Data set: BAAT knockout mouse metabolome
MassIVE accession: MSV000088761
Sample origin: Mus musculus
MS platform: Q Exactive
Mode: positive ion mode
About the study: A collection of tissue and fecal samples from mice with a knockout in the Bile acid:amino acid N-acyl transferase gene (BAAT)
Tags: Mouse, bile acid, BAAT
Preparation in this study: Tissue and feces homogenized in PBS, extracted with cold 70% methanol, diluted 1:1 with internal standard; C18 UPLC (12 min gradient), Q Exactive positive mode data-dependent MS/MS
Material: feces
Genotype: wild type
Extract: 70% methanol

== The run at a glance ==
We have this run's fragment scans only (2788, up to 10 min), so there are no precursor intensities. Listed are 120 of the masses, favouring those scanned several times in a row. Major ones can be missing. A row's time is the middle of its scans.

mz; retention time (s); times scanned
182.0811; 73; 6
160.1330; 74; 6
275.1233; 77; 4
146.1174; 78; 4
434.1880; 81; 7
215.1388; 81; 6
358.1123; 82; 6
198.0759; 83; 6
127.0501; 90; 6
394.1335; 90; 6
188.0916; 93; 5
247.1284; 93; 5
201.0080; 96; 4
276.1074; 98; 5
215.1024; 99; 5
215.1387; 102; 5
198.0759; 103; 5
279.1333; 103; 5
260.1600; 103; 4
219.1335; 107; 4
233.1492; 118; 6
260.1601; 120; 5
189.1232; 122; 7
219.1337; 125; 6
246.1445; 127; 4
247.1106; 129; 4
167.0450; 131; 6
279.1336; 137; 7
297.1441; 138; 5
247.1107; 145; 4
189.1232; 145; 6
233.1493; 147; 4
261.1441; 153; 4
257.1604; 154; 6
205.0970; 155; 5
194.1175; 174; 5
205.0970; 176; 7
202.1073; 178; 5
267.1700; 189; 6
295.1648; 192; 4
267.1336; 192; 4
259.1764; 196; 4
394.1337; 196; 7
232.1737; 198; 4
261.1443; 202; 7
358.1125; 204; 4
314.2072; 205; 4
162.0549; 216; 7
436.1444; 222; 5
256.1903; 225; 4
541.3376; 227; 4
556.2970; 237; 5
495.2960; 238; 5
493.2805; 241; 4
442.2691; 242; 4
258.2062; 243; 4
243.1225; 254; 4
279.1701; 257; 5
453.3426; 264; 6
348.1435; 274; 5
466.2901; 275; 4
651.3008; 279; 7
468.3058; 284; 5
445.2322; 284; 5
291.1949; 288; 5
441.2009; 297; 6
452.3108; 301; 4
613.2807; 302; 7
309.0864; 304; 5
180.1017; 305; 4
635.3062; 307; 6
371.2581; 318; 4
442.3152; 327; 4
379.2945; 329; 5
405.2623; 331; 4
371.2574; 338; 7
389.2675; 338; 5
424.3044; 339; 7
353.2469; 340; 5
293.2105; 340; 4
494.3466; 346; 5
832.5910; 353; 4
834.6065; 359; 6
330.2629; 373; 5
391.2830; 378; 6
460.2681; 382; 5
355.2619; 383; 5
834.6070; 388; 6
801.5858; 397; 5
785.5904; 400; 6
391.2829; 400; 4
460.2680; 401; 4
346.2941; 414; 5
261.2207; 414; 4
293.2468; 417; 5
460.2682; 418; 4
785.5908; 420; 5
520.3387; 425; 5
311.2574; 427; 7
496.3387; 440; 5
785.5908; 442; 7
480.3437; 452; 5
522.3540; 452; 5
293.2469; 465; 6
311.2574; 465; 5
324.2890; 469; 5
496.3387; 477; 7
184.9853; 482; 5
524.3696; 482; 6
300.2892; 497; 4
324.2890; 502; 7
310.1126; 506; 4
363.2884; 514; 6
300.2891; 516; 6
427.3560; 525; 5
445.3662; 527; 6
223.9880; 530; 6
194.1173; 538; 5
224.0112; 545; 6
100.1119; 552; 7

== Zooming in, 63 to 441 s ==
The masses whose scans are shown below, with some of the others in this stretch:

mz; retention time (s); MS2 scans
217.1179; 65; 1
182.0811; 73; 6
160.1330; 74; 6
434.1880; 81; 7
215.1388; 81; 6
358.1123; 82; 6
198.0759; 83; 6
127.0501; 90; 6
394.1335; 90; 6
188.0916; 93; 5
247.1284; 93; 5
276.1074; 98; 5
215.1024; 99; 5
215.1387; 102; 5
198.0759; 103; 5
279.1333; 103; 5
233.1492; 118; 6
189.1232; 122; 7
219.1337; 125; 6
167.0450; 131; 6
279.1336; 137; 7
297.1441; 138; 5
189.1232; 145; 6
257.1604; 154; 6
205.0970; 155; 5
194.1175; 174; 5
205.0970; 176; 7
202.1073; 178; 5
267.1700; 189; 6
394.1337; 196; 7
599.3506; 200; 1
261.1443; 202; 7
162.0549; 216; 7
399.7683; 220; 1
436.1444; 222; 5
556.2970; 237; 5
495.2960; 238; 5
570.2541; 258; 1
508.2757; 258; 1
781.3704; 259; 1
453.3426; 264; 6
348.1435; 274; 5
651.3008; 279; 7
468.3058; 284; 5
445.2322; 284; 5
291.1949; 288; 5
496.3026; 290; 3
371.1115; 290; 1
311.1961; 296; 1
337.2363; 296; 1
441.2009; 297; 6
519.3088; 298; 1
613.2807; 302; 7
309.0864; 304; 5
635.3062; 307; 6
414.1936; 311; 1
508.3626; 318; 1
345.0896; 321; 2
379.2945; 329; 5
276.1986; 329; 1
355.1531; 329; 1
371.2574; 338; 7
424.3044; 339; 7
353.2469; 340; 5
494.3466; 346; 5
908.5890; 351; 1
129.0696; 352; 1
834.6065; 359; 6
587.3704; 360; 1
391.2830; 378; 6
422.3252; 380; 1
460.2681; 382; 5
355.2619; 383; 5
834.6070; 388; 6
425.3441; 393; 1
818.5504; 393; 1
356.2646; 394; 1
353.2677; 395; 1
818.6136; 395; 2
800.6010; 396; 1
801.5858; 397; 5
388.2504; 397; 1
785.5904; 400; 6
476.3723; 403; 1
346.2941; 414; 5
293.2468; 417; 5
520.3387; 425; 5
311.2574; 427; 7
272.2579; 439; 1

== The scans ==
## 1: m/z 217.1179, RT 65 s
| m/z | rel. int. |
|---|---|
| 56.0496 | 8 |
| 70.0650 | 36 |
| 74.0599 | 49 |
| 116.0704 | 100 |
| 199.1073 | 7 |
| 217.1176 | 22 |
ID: Putatively H-thr-pro-oh (C9H16N2O4, [M+H]+): CC(O)C(N)C(=O)N1CCCC1C(=O)O. Belongs to Organic acids and derivatives > Carboxylic acids and derivatives.
Annotated peaks: m/z 56.0496 C3H6N+; m/z 70.0650 C4H8N+ pyrrolinium (proline/pyrrolidine immonium); m/z 74.0599 C3H8NO+; m/z 116.0704 C5H10NO2+ (*N1CCCC1C(=O)O); m/z 199.1073 C9H15N2O3+; m/z 217.1176 precursor

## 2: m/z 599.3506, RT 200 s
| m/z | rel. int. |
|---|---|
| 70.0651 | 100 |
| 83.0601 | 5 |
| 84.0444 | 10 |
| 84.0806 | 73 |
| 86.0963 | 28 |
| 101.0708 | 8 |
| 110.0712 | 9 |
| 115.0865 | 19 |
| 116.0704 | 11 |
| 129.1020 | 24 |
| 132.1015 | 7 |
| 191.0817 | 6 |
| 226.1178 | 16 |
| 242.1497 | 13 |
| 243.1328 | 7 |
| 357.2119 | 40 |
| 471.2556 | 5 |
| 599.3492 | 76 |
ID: C26H47N8O8+; most likely C26H46N8O8 as [M+H]+. No structure assigned. Estimated probability 0.98. Class: Polypeptides.
Chance of each structure for C26H46N8O8 [M+H]+: CC(C)CC(NC(=O)C(CCC(N)=O)NC(=O)C1CCCN1C(=O)C(CC(N)=O)NC(=O)C(N)CCCCN)C(=O)O (in silico) (7%); CCC(C)C(NC(=O)C(CCC(N)=O)NC(=O)C1CCCN1C(=O)C(CC(N)=O)NC(=O)C(N)CCCCN)C(=O)O (in silico) (3%); other (90%)
Annotated peaks: m/z 70.0651 C4H8N+; m/z 83.0601 C4H7N2+; m/z 84.0444 C4H6NO+; m/z 84.0806 C5H10N+; m/z 86.0963 C5H12N+; m/z 101.0708 C4H9N2O+; m/z 110.0712 C5H8N3+; m/z 115.0865 C5H11N2O+; m/z 116.0704 C5H10NO2+; m/z 129.1020 C6H13N2O+; m/z 132.1015 C6H14NO2+; m/z 191.0817 C10H11N2O2+; m/z 226.1178 C10H16N3O3+; m/z 242.1497 C11H20N3O3+; m/z 243.1328 C11H19N2O4+; m/z 357.2119 C16H29N4O5+; m/z 471.2556 C20H35N6O7+; m/z 599.3492 precursor

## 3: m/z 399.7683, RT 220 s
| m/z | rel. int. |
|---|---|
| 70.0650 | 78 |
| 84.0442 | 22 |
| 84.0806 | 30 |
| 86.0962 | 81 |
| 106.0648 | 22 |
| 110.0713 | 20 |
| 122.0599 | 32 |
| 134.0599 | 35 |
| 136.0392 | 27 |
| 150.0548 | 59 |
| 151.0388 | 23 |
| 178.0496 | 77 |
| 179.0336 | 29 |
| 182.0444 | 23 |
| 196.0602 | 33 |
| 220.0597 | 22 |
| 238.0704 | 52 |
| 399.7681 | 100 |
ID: Fragments with one fitting formula: 122.0599 C7H8NO+, 110.0713 C5H8N3+, 106.0648 C7H8N+, 86.0962 C5H12N+, 84.0806 C5H10N+, 84.0442 C4H6NO+, 70.0650 C4H8N+. No formula scored well. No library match.

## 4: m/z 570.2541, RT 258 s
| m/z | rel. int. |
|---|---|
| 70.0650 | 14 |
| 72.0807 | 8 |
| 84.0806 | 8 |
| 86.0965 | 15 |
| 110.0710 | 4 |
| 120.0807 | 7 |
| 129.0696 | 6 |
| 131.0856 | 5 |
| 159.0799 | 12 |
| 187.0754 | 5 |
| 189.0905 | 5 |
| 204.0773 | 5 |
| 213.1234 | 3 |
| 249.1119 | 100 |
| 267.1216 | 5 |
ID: Ion formula C27H40NO12+; adduct and structure open. Estimated probability 1.00.
Annotated peaks: m/z 129.0696 C10H9+; m/z 131.0856 C10H11+; m/z 159.0799 C11H11O+; m/z 187.0754 C12H11O2+; m/z 189.0905 C12H13O2+; m/z 249.1119 C14H17O4+; m/z 267.1216 C14H19O5+

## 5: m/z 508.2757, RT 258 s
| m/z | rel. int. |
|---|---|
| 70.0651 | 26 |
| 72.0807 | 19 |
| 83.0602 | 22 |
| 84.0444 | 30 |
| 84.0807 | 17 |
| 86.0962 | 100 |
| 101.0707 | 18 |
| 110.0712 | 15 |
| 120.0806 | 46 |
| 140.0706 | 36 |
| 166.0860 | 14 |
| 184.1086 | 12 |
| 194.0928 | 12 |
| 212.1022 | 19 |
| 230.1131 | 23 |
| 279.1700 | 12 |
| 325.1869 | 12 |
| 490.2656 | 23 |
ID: C24H38N5O7+; most likely C24H37N5O7 as [M+H]+. No structure assigned. Estimated probability 0.97. Class: Polypeptides.
Chance of each structure for C24H37N5O7 [M+H]+: CC(C)CC(NC(=O)C(NC(=O)C(N)CCC(N)=O)C(C)O)C(=O)NC(Cc1ccccc1)C(=O)O (in silico) (18%); other (82%)
Annotated peaks: m/z 70.0651 C4H8N+; m/z 72.0807 C4H10N+; m/z 83.0602 C4H7N2+; m/z 84.0444 C4H6NO+; m/z 84.0807 C5H10N+; m/z 86.0962 C5H12N+; m/z 101.0707 C4H9N2O+; m/z 110.0712 C5H8N3+; m/z 120.0806 C8H10N+; m/z 140.0706 C7H10NO2+; m/z 166.0860 C9H12NO2+; m/z 184.1086 C8H14N3O2+; m/z 194.0928 C9H12N3O2+; m/z 212.1022 C9H14N3O3+; m/z 230.1131 C9H16N3O4+; m/z 279.1700 C15H23N2O3+; m/z 325.1869 C15H25N4O4+; m/z 490.2656 C24H36N5O6+

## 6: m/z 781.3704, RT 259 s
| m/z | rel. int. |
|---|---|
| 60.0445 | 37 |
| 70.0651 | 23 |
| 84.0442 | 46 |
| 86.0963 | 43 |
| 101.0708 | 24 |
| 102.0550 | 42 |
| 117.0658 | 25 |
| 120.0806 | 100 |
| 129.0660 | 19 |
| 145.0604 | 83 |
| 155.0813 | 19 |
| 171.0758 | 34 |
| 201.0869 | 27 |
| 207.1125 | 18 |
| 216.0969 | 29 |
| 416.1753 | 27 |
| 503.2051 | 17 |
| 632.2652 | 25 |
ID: C34H53N8O13+; most likely C34H52N8O13 as [M+H]+. No structure assigned. Estimated probability 0.96. Class: Polypeptides.
Annotated peaks: m/z 60.0445 C2H6NO+; m/z 70.0651 C4H8N+; m/z 84.0442 C4H6NO+; m/z 86.0963 C5H12N+; m/z 101.0708 C4H9N2O+; m/z 102.0550 C4H8NO2+; m/z 117.0658 C4H9N2O2+; m/z 120.0806 C8H10N+; m/z 129.0660 C5H9N2O2+; m/z 145.0604 C5H9N2O3+; m/z 155.0813 C7H11N2O2+; m/z 171.0758 C7H11N2O3+; m/z 201.0869 C8H13N2O4+; m/z 207.1125 C11H15N2O2+; m/z 216.0969 C8H14N3O4+; m/z 503.2051 C14H31N8O12+; m/z 632.2652 C28H38N7O10+

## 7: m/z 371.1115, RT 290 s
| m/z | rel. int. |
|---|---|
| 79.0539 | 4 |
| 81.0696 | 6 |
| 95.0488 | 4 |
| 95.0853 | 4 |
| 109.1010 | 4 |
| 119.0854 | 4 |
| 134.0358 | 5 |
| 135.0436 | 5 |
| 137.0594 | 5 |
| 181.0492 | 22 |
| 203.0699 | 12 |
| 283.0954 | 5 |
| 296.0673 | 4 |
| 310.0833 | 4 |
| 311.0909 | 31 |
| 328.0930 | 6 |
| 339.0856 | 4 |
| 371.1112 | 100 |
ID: Precursor ion composition C20H19O7+; no structure assigned.
Annotated peaks: m/z 79.0539 C6H7+; m/z 81.0696 C6H9+; m/z 95.0488 C6H7O+; m/z 95.0853 C7H11+; m/z 109.1010 C8H13+; m/z 119.0854 C9H11+; m/z 134.0358 C8H6O2+•; m/z 135.0436 C8H7O2+; m/z 137.0594 C8H9O2+; m/z 181.0492 C9H9O4+; m/z 203.0699 C12H11O3+; m/z 283.0954 C17H15O4+; m/z 296.0673 C17H12O5+•; m/z 310.0833 C18H14O5+•; m/z 311.0909 C18H15O5+; m/z 328.0930 C18H16O6+•; m/z 339.0856 C19H15O6+; m/z 371.1112 precursor

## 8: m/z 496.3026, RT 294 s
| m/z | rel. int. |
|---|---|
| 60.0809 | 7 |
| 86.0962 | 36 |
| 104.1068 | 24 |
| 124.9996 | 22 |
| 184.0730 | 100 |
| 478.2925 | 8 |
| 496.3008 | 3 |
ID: Lipid PC 15:0 (C23H46NO8P, [M+H]+); chains and positions are not fixed. Estimated probability 0.95.
Annotated peaks: m/z 60.0809 C3H10N+; m/z 86.0962 C5H12N+; m/z 104.1068 C5H14NO+; m/z 124.9996 C2H6O4P+; m/z 184.0730 C5H15NO4P+; m/z 478.2925 C23H45NO7P+; m/z 496.3008 precursor

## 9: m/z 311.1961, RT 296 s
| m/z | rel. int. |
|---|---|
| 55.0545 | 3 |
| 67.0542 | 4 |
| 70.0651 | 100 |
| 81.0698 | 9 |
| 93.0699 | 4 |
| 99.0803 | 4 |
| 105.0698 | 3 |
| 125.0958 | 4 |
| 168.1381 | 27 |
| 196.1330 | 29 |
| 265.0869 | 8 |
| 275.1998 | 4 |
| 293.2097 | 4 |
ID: C16H27N2O4+; most likely C16H26N2O4 as [M+H]+. No structure assigned. Estimated probability 0.98. Class: Carboxylic acids and derivatives.
Chance of each structure for C16H26N2O4 [M+H]+: CCCCCC(=O)N1CCCC1C(=O)N1CCCC1C(=O)O (in silico) (16%); other (84%)
Annotated peaks: m/z 67.0542 C5H7+; m/z 70.0651 C4H8N+; m/z 81.0698 C6H9+; m/z 99.0803 C6H11O+; m/z 168.1381 C10H18NO+; m/z 196.1330 C11H18NO2+

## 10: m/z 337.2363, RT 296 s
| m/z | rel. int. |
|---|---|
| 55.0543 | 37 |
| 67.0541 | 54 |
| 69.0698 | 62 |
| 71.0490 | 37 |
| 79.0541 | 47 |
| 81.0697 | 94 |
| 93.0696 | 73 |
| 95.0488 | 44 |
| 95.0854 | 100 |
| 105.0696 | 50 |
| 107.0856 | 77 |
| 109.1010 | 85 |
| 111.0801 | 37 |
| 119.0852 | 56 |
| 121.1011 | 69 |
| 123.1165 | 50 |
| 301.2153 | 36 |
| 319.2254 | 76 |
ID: Ion formula C20H33O4+; adduct and structure open. Estimated probability 1.00.
Annotated peaks: m/z 55.0543 C4H7+; m/z 67.0541 C5H7+; m/z 69.0698 C5H9+; m/z 71.0490 C4H7O+; m/z 79.0541 C6H7+; m/z 81.0697 C6H9+; m/z 93.0696 C7H9+; m/z 95.0488 C6H7O+; m/z 95.0854 C7H11+; m/z 105.0696 C8H9+; m/z 107.0856 C8H11+; m/z 109.1010 C8H13+; m/z 111.0801 C7H11O+; m/z 119.0852 C9H11+; m/z 121.1011 C9H13+; m/z 123.1165 C9H15+; m/z 301.2153 C20H29O2+; m/z 319.2254 C20H31O3+

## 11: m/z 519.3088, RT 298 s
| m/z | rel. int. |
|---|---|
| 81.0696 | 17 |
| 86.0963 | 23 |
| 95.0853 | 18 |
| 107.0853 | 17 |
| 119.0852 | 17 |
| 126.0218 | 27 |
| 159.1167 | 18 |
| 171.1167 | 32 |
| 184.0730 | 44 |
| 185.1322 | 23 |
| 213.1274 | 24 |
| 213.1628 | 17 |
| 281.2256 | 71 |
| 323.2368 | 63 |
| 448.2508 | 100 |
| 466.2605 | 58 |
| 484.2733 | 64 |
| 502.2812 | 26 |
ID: Formula C25H43NO7S ([M+NH4]+), rings plus double bonds: 5. No structure assigned.
Annotated peaks: m/z 81.0696 C6H9+; m/z 86.0963 C5H12N+; m/z 95.0853 C7H11+; m/z 107.0853 C8H11+; m/z 119.0852 C9H11+; m/z 126.0218 C2H8NO3S+; m/z 159.1167 C12H15+; m/z 171.1167 C13H15+; m/z 185.1322 C14H17+; m/z 213.1274 C15H17O+; m/z 213.1628 C16H21+; m/z 281.2256 C21H29+; m/z 448.2508 C25H38NO4S+; m/z 466.2605 C25H40NO5S+; m/z 484.2733 C25H42NO6S+; m/z 502.2812 C25H44NO7S+

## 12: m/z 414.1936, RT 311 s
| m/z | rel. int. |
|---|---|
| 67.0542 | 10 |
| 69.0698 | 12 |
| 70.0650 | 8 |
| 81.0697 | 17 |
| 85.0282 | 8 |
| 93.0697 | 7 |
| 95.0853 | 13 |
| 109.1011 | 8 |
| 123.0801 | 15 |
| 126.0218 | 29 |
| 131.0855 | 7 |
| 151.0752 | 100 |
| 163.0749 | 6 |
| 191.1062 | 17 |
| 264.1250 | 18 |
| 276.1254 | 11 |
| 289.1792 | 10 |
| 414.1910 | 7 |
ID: C20H32NO6S+; most likely C20H31NO6S as [M+H]+. No structure assigned. Estimated probability 0.93. Class: Benzopyrans.
Chance of each structure for C20H31NO6S [M+H]+: Cc1c(O)cc2c(c1C)OC(C)(CCCC(C)C(=O)NCCS(=O)(=O)O)CC2 (in silico) (21%); other (79%)
Annotated peaks: m/z 67.0542 C5H7+; m/z 69.0698 C5H9+; m/z 70.0650 C4H8N+; m/z 81.0697 C6H9+; m/z 85.0282 C4H5O2+; m/z 93.0697 C7H9+; m/z 95.0853 C7H11+; m/z 109.1011 C8H13+; m/z 123.0801 C8H11O+; m/z 126.0218 C2H8NO3S+; m/z 131.0855 C10H11+; m/z 151.0752 C9H11O2+; m/z 163.0749 C10H11O2+; m/z 191.1062 C12H15O2+; m/z 264.1250 C11H22NO4S+; m/z 276.1254 C12H22NO4S+; m/z 289.1792 C18H25O3+; m/z 414.1910 precursor

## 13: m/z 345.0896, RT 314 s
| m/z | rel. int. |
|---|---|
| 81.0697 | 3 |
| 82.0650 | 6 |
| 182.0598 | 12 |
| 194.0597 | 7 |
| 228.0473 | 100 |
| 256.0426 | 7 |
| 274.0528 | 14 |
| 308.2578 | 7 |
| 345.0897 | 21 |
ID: C17H17N2O4S+; most likely C17H16N2O4S as [M+H]+. No structure assigned. Estimated probability 0.80.
Annotated peaks: m/z 82.0650 C5H8N+; m/z 182.0598 C12H8NO+; m/z 194.0597 C13H8NO+; m/z 228.0473 C13H10NOS+; m/z 256.0426 C14H10NO2S+; m/z 274.0528 C14H12NO3S+; m/z 345.0897 precursor

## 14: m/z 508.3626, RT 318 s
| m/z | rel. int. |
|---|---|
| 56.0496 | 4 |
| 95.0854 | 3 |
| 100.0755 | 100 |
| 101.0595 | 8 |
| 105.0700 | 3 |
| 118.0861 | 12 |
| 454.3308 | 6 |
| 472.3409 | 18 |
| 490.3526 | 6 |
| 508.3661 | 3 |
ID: C29H50NO6+; most likely C29H49NO6 as [M+H]+. No structure assigned. Estimated probability 0.95. Class: Steroids and steroid derivatives.
Annotated peaks: m/z 100.0755 C5H10NO+; m/z 101.0595 C5H9O2+; m/z 118.0861 C5H12NO2+; m/z 454.3308 C29H44NO3+; m/z 472.3409 C29H46NO4+; m/z 490.3526 C29H48NO5+; m/z 508.3661 precursor

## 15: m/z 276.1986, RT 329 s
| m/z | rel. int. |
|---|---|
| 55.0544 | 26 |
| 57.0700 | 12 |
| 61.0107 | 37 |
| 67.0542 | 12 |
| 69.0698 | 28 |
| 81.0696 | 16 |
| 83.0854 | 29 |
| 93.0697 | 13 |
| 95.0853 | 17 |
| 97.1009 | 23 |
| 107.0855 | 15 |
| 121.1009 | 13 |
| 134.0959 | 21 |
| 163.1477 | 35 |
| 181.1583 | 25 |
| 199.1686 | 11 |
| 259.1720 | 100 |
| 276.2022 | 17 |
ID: Formula C14H29NO2S ([M+H]+), rings plus double bonds: 1. No structure assigned.
Annotated peaks: m/z 55.0544 C4H7+; m/z 57.0700 C4H9+; m/z 61.0107 C2H5S+; m/z 67.0542 C5H7+; m/z 69.0698 C5H9+; m/z 81.0696 C6H9+; m/z 83.0854 C6H11+; m/z 93.0697 C7H9+; m/z 95.0853 C7H11+; m/z 97.1009 C7H13+; m/z 107.0855 C8H11+; m/z 121.1009 C9H13+; m/z 134.0959 C9H12N+; m/z 163.1477 C12H19+; m/z 181.1583 C12H21O+; m/z 199.1686 C12H23O2+; m/z 259.1720 C14H27O2S+

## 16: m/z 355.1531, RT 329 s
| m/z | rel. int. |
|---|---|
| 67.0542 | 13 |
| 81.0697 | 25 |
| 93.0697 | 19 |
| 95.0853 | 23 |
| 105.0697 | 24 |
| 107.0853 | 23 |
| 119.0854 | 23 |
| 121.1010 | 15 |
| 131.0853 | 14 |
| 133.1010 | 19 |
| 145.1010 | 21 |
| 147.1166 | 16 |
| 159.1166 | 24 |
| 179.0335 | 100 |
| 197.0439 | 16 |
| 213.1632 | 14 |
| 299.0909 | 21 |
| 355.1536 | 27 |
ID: Ion formula probably C21H23O5+. Estimated probability 0.74.
Annotated peaks: m/z 67.0542 C5H7+; m/z 81.0697 C6H9+; m/z 93.0697 C7H9+; m/z 95.0853 C7H11+; m/z 105.0697 C8H9+; m/z 107.0853 C8H11+; m/z 119.0854 C9H11+; m/z 121.1010 C9H13+; m/z 131.0853 C10H11+; m/z 133.1010 C10H13+; m/z 145.1010 C11H13+; m/z 147.1166 C11H15+; m/z 159.1166 C12H15+; m/z 179.0335 C9H7O4+; m/z 197.0439 C9H9O5+; m/z 299.0909 C17H15O5+; m/z 355.1536 precursor

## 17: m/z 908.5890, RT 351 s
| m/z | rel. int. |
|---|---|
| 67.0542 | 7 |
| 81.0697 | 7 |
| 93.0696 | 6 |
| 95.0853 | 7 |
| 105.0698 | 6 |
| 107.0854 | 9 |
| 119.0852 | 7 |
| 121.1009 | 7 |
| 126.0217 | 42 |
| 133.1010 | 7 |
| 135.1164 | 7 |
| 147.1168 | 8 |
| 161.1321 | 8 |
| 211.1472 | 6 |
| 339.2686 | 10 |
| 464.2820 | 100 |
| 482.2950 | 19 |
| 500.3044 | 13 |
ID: Fragments with one fitting formula: 161.1321 C12H17+, 147.1168 C11H15+, 135.1164 C10H15+, 133.1010 C10H13+, 121.1009 C9H13+, 119.0852 C9H11+, 107.0854 C8H11+, 105.0698 C8H9+, 95.0853 C7H11+, 93.0696 C7H9+, 81.0697 C6H9+, 67.0542 C5H7+. No formula scored well. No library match.

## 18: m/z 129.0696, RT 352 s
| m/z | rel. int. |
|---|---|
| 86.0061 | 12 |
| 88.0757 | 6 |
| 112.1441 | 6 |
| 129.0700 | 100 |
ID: Ion formula probably C10H9+.

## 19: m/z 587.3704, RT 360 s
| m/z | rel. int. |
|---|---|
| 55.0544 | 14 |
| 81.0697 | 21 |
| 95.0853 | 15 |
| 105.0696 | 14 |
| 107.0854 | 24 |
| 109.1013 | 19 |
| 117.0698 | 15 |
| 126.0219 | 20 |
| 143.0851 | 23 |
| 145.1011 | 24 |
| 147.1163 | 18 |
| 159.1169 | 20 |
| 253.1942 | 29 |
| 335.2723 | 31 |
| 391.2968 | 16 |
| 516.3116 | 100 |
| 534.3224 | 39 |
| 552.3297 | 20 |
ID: C30H55N2O7S+; most likely C30H51NO7S as [M+NH4]+. No structure assigned. Estimated probability 0.95. Class: Steroids and steroid derivatives.
Annotated peaks: m/z 55.0544 C4H7+; m/z 81.0697 C6H9+; m/z 95.0853 C7H11+; m/z 105.0696 C8H9+; m/z 107.0854 C8H11+; m/z 109.1013 C8H13+; m/z 117.0698 C9H9+; m/z 126.0219 C2H8NO3S+; m/z 143.0851 C11H11+; m/z 145.1011 C11H13+; m/z 147.1163 C11H15+; m/z 159.1169 C12H15+; m/z 253.1942 C19H25+; m/z 335.2723 C17H39N2O2S+; m/z 391.2968 C20H43N2O3S+; m/z 516.3116 C30H46NO4S+; m/z 534.3224 C30H48NO5S+

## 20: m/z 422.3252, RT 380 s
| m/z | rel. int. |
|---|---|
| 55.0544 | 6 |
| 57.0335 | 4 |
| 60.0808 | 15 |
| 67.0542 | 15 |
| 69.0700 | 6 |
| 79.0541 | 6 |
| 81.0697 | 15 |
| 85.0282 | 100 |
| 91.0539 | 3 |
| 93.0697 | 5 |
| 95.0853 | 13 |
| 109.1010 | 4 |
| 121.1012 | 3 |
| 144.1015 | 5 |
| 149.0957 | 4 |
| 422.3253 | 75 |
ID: Fragments are those of a acylcarnitine. Mass fits CAR 18:3, C25H43NO4, as [M+H]+.
Annotated peaks: m/z 55.0544 C4H7+; m/z 60.0808 C3H10N+; m/z 67.0542 C5H7+; m/z 69.0700 C5H9+; m/z 79.0541 C6H7+; m/z 81.0697 C6H9+; m/z 85.0282 C4H5O2+; m/z 93.0697 C7H9+; m/z 95.0853 C7H11+; m/z 109.1010 C8H13+; m/z 144.1015 C7H14NO2+; m/z 422.3253 precursor

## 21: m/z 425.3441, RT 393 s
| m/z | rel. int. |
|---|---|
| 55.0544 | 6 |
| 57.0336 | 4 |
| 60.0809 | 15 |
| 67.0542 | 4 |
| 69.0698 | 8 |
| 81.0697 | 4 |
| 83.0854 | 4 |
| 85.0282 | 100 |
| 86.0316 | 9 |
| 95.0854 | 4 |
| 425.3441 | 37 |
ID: Ion formula probably C25H46NO4+. The selected precursor is its M+1 isotope peak. Estimated probability 0.71.

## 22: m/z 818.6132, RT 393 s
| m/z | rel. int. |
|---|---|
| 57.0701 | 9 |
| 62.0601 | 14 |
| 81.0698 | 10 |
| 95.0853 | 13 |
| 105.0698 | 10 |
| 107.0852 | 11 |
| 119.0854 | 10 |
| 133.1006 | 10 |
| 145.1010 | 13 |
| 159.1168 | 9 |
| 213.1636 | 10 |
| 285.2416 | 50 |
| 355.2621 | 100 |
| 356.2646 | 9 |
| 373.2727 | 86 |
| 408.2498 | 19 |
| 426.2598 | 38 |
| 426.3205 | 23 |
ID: Fragments with one fitting formula: 159.1168 C12H15+, 145.1010 C11H13+, 133.1006 C10H13+, 119.0854 C9H11+, 107.0852 C8H11+, 105.0698 C8H9+, 95.0853 C7H11+, 81.0698 C6H9+, 62.0601 C2H8NO+, 57.0701 C4H9+. No formula scored well. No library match.

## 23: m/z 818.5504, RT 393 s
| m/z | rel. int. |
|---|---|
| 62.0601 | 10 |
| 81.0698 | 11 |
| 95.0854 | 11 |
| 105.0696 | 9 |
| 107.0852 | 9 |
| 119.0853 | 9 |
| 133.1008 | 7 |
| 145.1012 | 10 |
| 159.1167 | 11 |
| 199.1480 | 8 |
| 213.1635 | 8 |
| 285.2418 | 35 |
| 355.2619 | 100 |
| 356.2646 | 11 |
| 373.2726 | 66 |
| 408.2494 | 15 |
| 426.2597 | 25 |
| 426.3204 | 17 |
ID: Ion formula probably C48H77NNaO8+. Another ion of the same compound would help confirm this. Estimated probability 0.62.
Annotated peaks: m/z 62.0601 C2H8NO+; m/z 81.0698 C6H9+; m/z 95.0854 C7H11+; m/z 105.0696 C8H9+; m/z 107.0852 C8H11+; m/z 119.0853 C9H11+; m/z 133.1008 C10H13+; m/z 145.1012 C11H13+; m/z 159.1167 C12H15+; m/z 199.1480 C15H19+; m/z 213.1635 C16H21+; m/z 285.2418 C17H33O3+; m/z 355.2619 C24H35O2+; m/z 373.2726 C24H37O3+; m/z 408.2494 C24H35NNaO3+; m/z 426.2597 C24H37NNaO4+; m/z 426.3204 C24H44NO5+

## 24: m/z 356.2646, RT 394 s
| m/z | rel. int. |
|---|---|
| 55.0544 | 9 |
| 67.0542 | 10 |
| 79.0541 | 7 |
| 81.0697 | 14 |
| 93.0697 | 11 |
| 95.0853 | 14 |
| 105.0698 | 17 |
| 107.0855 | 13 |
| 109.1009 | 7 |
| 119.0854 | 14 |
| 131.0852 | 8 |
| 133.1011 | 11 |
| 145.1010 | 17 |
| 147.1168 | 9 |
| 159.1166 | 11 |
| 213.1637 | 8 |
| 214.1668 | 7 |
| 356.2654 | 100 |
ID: Ion formula C24H35O2+; adduct and structure open. The selected precursor is its M+1 isotope peak. Estimated probability 0.98.

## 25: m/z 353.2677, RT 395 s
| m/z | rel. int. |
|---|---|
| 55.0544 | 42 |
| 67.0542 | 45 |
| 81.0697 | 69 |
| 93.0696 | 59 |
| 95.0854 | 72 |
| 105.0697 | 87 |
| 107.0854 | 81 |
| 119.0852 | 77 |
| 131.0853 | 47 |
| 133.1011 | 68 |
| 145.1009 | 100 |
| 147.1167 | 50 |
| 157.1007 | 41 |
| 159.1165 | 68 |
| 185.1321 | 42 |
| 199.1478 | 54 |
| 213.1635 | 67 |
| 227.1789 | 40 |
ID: C21H37O4+; most likely C21H36O4 as [M+H]+. No structure assigned. Estimated probability 0.88.
Chance of each structure for C21H36O4 [M+H]+: CC12CCC(O)CC1CC(O)C1C2CC(O)C2(C)C(CCO)CCC12 (6%); CC(O)C1(O)CCC2C3CCC4CC(O)CCC4(C)C3C(O)CC21C (6%); CC(O)C1C(O)CC2C3CCC4CC(O)CCC4(C)C3CC(O)C21C (4%); CC(O)C1(O)CCC2C3CC(O)C4CC(O)CCC4(C)C3CCC21C (4%); other (80%)
Annotated peaks: m/z 55.0544 C4H7+; m/z 67.0542 C5H7+; m/z 81.0697 C6H9+; m/z 93.0696 C7H9+; m/z 95.0854 C7H11+; m/z 105.0697 C8H9+; m/z 107.0854 C8H11+; m/z 119.0852 C9H11+; m/z 131.0853 C10H11+; m/z 133.1011 C10H13+; m/z 145.1009 C11H13+; m/z 147.1167 C11H15+; m/z 157.1007 C12H13+; m/z 159.1165 C12H15+; m/z 185.1321 C14H17+

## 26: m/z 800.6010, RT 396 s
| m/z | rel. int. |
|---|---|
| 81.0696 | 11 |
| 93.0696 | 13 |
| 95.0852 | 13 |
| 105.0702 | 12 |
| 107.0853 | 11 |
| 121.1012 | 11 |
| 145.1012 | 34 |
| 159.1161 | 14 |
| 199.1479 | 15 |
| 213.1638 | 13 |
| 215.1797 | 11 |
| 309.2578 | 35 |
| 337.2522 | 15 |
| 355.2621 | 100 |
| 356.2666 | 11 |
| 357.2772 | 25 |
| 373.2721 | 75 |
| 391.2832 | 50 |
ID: Fragments with one fitting formula: 159.1161 C12H15+, 145.1012 C11H13+, 121.1012 C9H13+, 107.0853 C8H11+, 105.0702 C8H9+, 95.0852 C7H11+, 93.0696 C7H9+, 81.0696 C6H9+. No formula scored well. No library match.

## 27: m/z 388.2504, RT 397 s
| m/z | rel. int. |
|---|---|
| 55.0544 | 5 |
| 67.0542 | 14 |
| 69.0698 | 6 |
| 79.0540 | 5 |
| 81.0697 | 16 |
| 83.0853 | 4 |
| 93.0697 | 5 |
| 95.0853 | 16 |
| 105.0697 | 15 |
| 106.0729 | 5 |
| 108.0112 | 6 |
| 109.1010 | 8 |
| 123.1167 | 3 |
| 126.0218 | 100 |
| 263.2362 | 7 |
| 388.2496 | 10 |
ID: Probably FA 18:2 amide of taurine, C20H37NO4S, as [M+H]+. Estimated probability 0.82.
Annotated peaks: m/z 55.0544 C4H7+; m/z 67.0542 C5H7+; m/z 69.0698 C5H9+; m/z 79.0540 C6H7+; m/z 81.0697 C6H9+; m/z 93.0697 C7H9+; m/z 95.0853 C7H11+; m/z 105.0697 C8H9+; m/z 108.0112 C2H6NO2S+; m/z 109.1010 C8H13+; m/z 126.0218 C2H8NO3S+; m/z 263.2362 C18H31O+; m/z 388.2496 precursor

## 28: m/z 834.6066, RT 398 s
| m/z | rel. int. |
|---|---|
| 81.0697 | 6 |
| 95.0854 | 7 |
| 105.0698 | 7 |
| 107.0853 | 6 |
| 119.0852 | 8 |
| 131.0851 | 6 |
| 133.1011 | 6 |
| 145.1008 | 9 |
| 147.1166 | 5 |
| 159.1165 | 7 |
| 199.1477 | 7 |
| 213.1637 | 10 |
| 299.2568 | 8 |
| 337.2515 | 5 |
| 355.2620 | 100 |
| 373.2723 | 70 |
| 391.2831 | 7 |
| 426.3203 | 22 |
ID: Tentatively cholic acid, CC(CCC(=O)O)C1CCC2C3C(O)CC4CC(O)CCC4(C)C3CC(O)C12C (C24H40O5, [2M+NH4]+). Estimated probability 0.53. Class: Steroids and steroid derivatives. Another ion of the same compound would help confirm this.
Annotated peaks: m/z 81.0697 C6H9+; m/z 95.0854 C7H11+; m/z 105.0698 C8H9+; m/z 107.0853 C8H11+; m/z 119.0852 C9H11+; m/z 131.0851 C10H11+; m/z 133.1011 C10H13+; m/z 145.1008 C11H13+; m/z 147.1166 C11H15+; m/z 159.1165 C12H15+; m/z 199.1477 C15H19+; m/z 213.1637 C16H21+; m/z 299.2568 C18H35O3+; m/z 337.2515 C24H33O+; m/z 355.2620 C24H35O2+; m/z 373.2723 C24H37O3+; m/z 391.2831 C24H39O4+; m/z 426.3203 C24H44NO5+

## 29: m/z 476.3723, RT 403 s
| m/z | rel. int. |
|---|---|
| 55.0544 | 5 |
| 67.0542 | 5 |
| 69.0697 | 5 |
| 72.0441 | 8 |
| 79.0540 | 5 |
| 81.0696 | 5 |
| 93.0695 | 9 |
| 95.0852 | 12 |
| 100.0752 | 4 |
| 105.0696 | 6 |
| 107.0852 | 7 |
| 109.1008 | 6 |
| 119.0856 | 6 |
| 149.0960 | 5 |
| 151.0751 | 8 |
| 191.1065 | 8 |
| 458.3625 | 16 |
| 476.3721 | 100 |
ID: Ion formula C29H50NO4+; adduct and structure open. Estimated probability 0.96.
Annotated peaks: m/z 55.0544 C4H7+; m/z 67.0542 C5H7+; m/z 69.0697 C5H9+; m/z 72.0441 C3H6NO+; m/z 79.0540 C6H7+; m/z 81.0696 C6H9+; m/z 93.0695 C7H9+; m/z 95.0852 C7H11+; m/z 100.0752 C5H10NO+; m/z 105.0696 C8H9+; m/z 107.0852 C8H11+; m/z 109.1008 C8H13+; m/z 119.0856 C9H11+; m/z 149.0960 C10H13O+; m/z 151.0751 C9H11O2+; m/z 191.1065 C12H15O2+; m/z 458.3625 C29H48NO3+; m/z 476.3721 precursor

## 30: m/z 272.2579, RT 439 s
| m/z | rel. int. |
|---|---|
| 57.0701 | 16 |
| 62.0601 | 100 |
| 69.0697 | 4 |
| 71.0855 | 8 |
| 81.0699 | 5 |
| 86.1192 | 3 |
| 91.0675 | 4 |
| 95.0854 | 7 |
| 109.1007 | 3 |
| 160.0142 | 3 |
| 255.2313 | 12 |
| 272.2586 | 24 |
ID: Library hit: Myristoyl Ethanolamide; C16H33NO2; [M+H]+; CCCCCCCCCCCCCC(=O)NCCO. Branching and double-bond position are not determined by this spectrum. Belongs to Organic nitrogen compounds / Organonitrogen compounds.
Annotated peaks: m/z 57.0701 C4H9+; m/z 62.0601 C2H8NO+; m/z 69.0697 C5H9+; m/z 71.0855 C5H11+; m/z 81.0699 C6H9+; m/z 95.0854 C7H11+; m/z 272.2586 precursor

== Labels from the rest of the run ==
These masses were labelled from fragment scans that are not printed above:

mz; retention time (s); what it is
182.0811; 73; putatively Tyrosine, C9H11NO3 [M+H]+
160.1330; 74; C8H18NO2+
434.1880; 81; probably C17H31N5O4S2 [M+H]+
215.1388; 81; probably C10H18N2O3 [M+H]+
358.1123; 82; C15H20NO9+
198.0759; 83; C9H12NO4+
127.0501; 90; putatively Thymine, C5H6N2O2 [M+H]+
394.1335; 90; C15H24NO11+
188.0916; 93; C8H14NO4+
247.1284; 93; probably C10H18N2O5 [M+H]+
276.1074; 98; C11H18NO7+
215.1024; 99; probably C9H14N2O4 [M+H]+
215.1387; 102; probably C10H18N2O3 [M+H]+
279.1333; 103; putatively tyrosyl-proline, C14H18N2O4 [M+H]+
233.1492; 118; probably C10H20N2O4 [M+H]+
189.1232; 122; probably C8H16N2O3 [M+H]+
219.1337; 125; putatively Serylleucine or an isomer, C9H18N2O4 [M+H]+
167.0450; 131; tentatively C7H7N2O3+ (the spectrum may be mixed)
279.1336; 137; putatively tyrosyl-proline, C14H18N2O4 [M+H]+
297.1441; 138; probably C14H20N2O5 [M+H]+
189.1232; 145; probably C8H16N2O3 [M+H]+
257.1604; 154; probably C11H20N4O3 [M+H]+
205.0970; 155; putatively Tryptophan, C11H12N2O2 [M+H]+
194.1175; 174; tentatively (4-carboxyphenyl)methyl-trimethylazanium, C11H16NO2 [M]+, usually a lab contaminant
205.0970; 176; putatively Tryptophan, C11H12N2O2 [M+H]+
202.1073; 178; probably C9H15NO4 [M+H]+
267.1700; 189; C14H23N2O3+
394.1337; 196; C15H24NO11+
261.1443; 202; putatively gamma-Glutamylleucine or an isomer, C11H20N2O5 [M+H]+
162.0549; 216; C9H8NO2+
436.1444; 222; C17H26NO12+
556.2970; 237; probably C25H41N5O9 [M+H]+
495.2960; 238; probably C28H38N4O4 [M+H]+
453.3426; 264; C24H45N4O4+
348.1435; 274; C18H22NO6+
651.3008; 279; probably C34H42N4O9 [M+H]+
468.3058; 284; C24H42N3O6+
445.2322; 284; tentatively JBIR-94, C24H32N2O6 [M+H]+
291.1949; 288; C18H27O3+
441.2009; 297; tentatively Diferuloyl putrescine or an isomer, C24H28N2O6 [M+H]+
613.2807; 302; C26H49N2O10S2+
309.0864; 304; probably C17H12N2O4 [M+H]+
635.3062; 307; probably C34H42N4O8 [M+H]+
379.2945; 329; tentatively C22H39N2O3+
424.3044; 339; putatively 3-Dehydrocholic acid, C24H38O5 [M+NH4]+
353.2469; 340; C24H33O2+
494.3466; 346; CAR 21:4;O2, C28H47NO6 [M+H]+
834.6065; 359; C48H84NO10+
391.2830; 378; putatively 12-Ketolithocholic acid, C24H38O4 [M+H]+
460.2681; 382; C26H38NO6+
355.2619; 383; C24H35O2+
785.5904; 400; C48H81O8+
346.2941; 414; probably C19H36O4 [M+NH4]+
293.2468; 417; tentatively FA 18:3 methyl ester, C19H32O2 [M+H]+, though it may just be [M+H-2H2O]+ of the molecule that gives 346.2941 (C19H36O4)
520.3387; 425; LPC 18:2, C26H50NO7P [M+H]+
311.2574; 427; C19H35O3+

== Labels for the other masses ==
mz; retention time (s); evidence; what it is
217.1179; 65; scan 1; putatively H-thr-pro-oh, C9H16N2O4 [M+H]+
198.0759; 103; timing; probably [M+H-NH3]+ of the molecule that gives 215.1024 (C9H14N2O4)
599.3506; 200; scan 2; probably C26H46N8O8 [M+H]+
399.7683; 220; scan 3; no label
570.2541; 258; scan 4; C27H40NO12+
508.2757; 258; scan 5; probably C24H37N5O7 [M+H]+
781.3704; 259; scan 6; probably C34H52N8O13 [M+H]+
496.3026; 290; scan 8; PC 15:0, C23H46NO8P [M+H]+
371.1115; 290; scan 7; C20H19O7+
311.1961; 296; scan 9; probably C16H26N2O4 [M+H]+
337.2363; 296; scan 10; C20H33O4+
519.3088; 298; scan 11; probably C25H43NO7S [M+NH4]+
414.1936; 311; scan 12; probably C20H31NO6S [M+H]+
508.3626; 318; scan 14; probably C29H49NO6 [M+H]+
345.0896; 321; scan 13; probably C17H16N2O4S [M+H]+
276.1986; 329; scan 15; probably C14H29NO2S [M+H]+
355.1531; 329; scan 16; tentatively C21H23O5+
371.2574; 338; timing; probably [M+H-2H2O]+ of the molecule that gives 424.3044 (putatively 3-Dehydrocholic acid)
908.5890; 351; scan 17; no label
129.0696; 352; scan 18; tentatively C10H9+
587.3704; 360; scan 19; probably C30H51NO7S [M+NH4]+
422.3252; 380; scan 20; CAR 18:3, C25H43NO4 [M+H]+
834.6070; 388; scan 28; tentatively cholic acid, C24H40O5 [2M+NH4]+
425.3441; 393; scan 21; perhaps an isotope peak of C25H46NO4+
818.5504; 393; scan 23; tentatively C48H77NNaO8+
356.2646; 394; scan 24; perhaps an isotope peak of C24H35O2+
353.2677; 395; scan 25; probably C21H36O4 [M+H]+
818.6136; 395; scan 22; no label
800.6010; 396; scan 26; no label
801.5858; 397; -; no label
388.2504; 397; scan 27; likely FA 18:2 amide of taurine, C20H37NO4S [M+H]+
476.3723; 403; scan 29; C29H50NO4+
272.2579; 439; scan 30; putatively Myristoyl Ethanolamide or an isomer, C16H33NO2 [M+H]+

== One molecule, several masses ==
- At 99 s, 2 masses probably come from one molecule, C9H14N2O4: 215.1024 [M+H]+ and 198.0759 [M+H-NH3]+.
- At 339 s, 2 masses probably come from one molecule, putatively 3-Dehydrocholic acid (C24H38O5): 424.3044 [M+NH4]+ and 371.2574 [M+H-2H2O]+.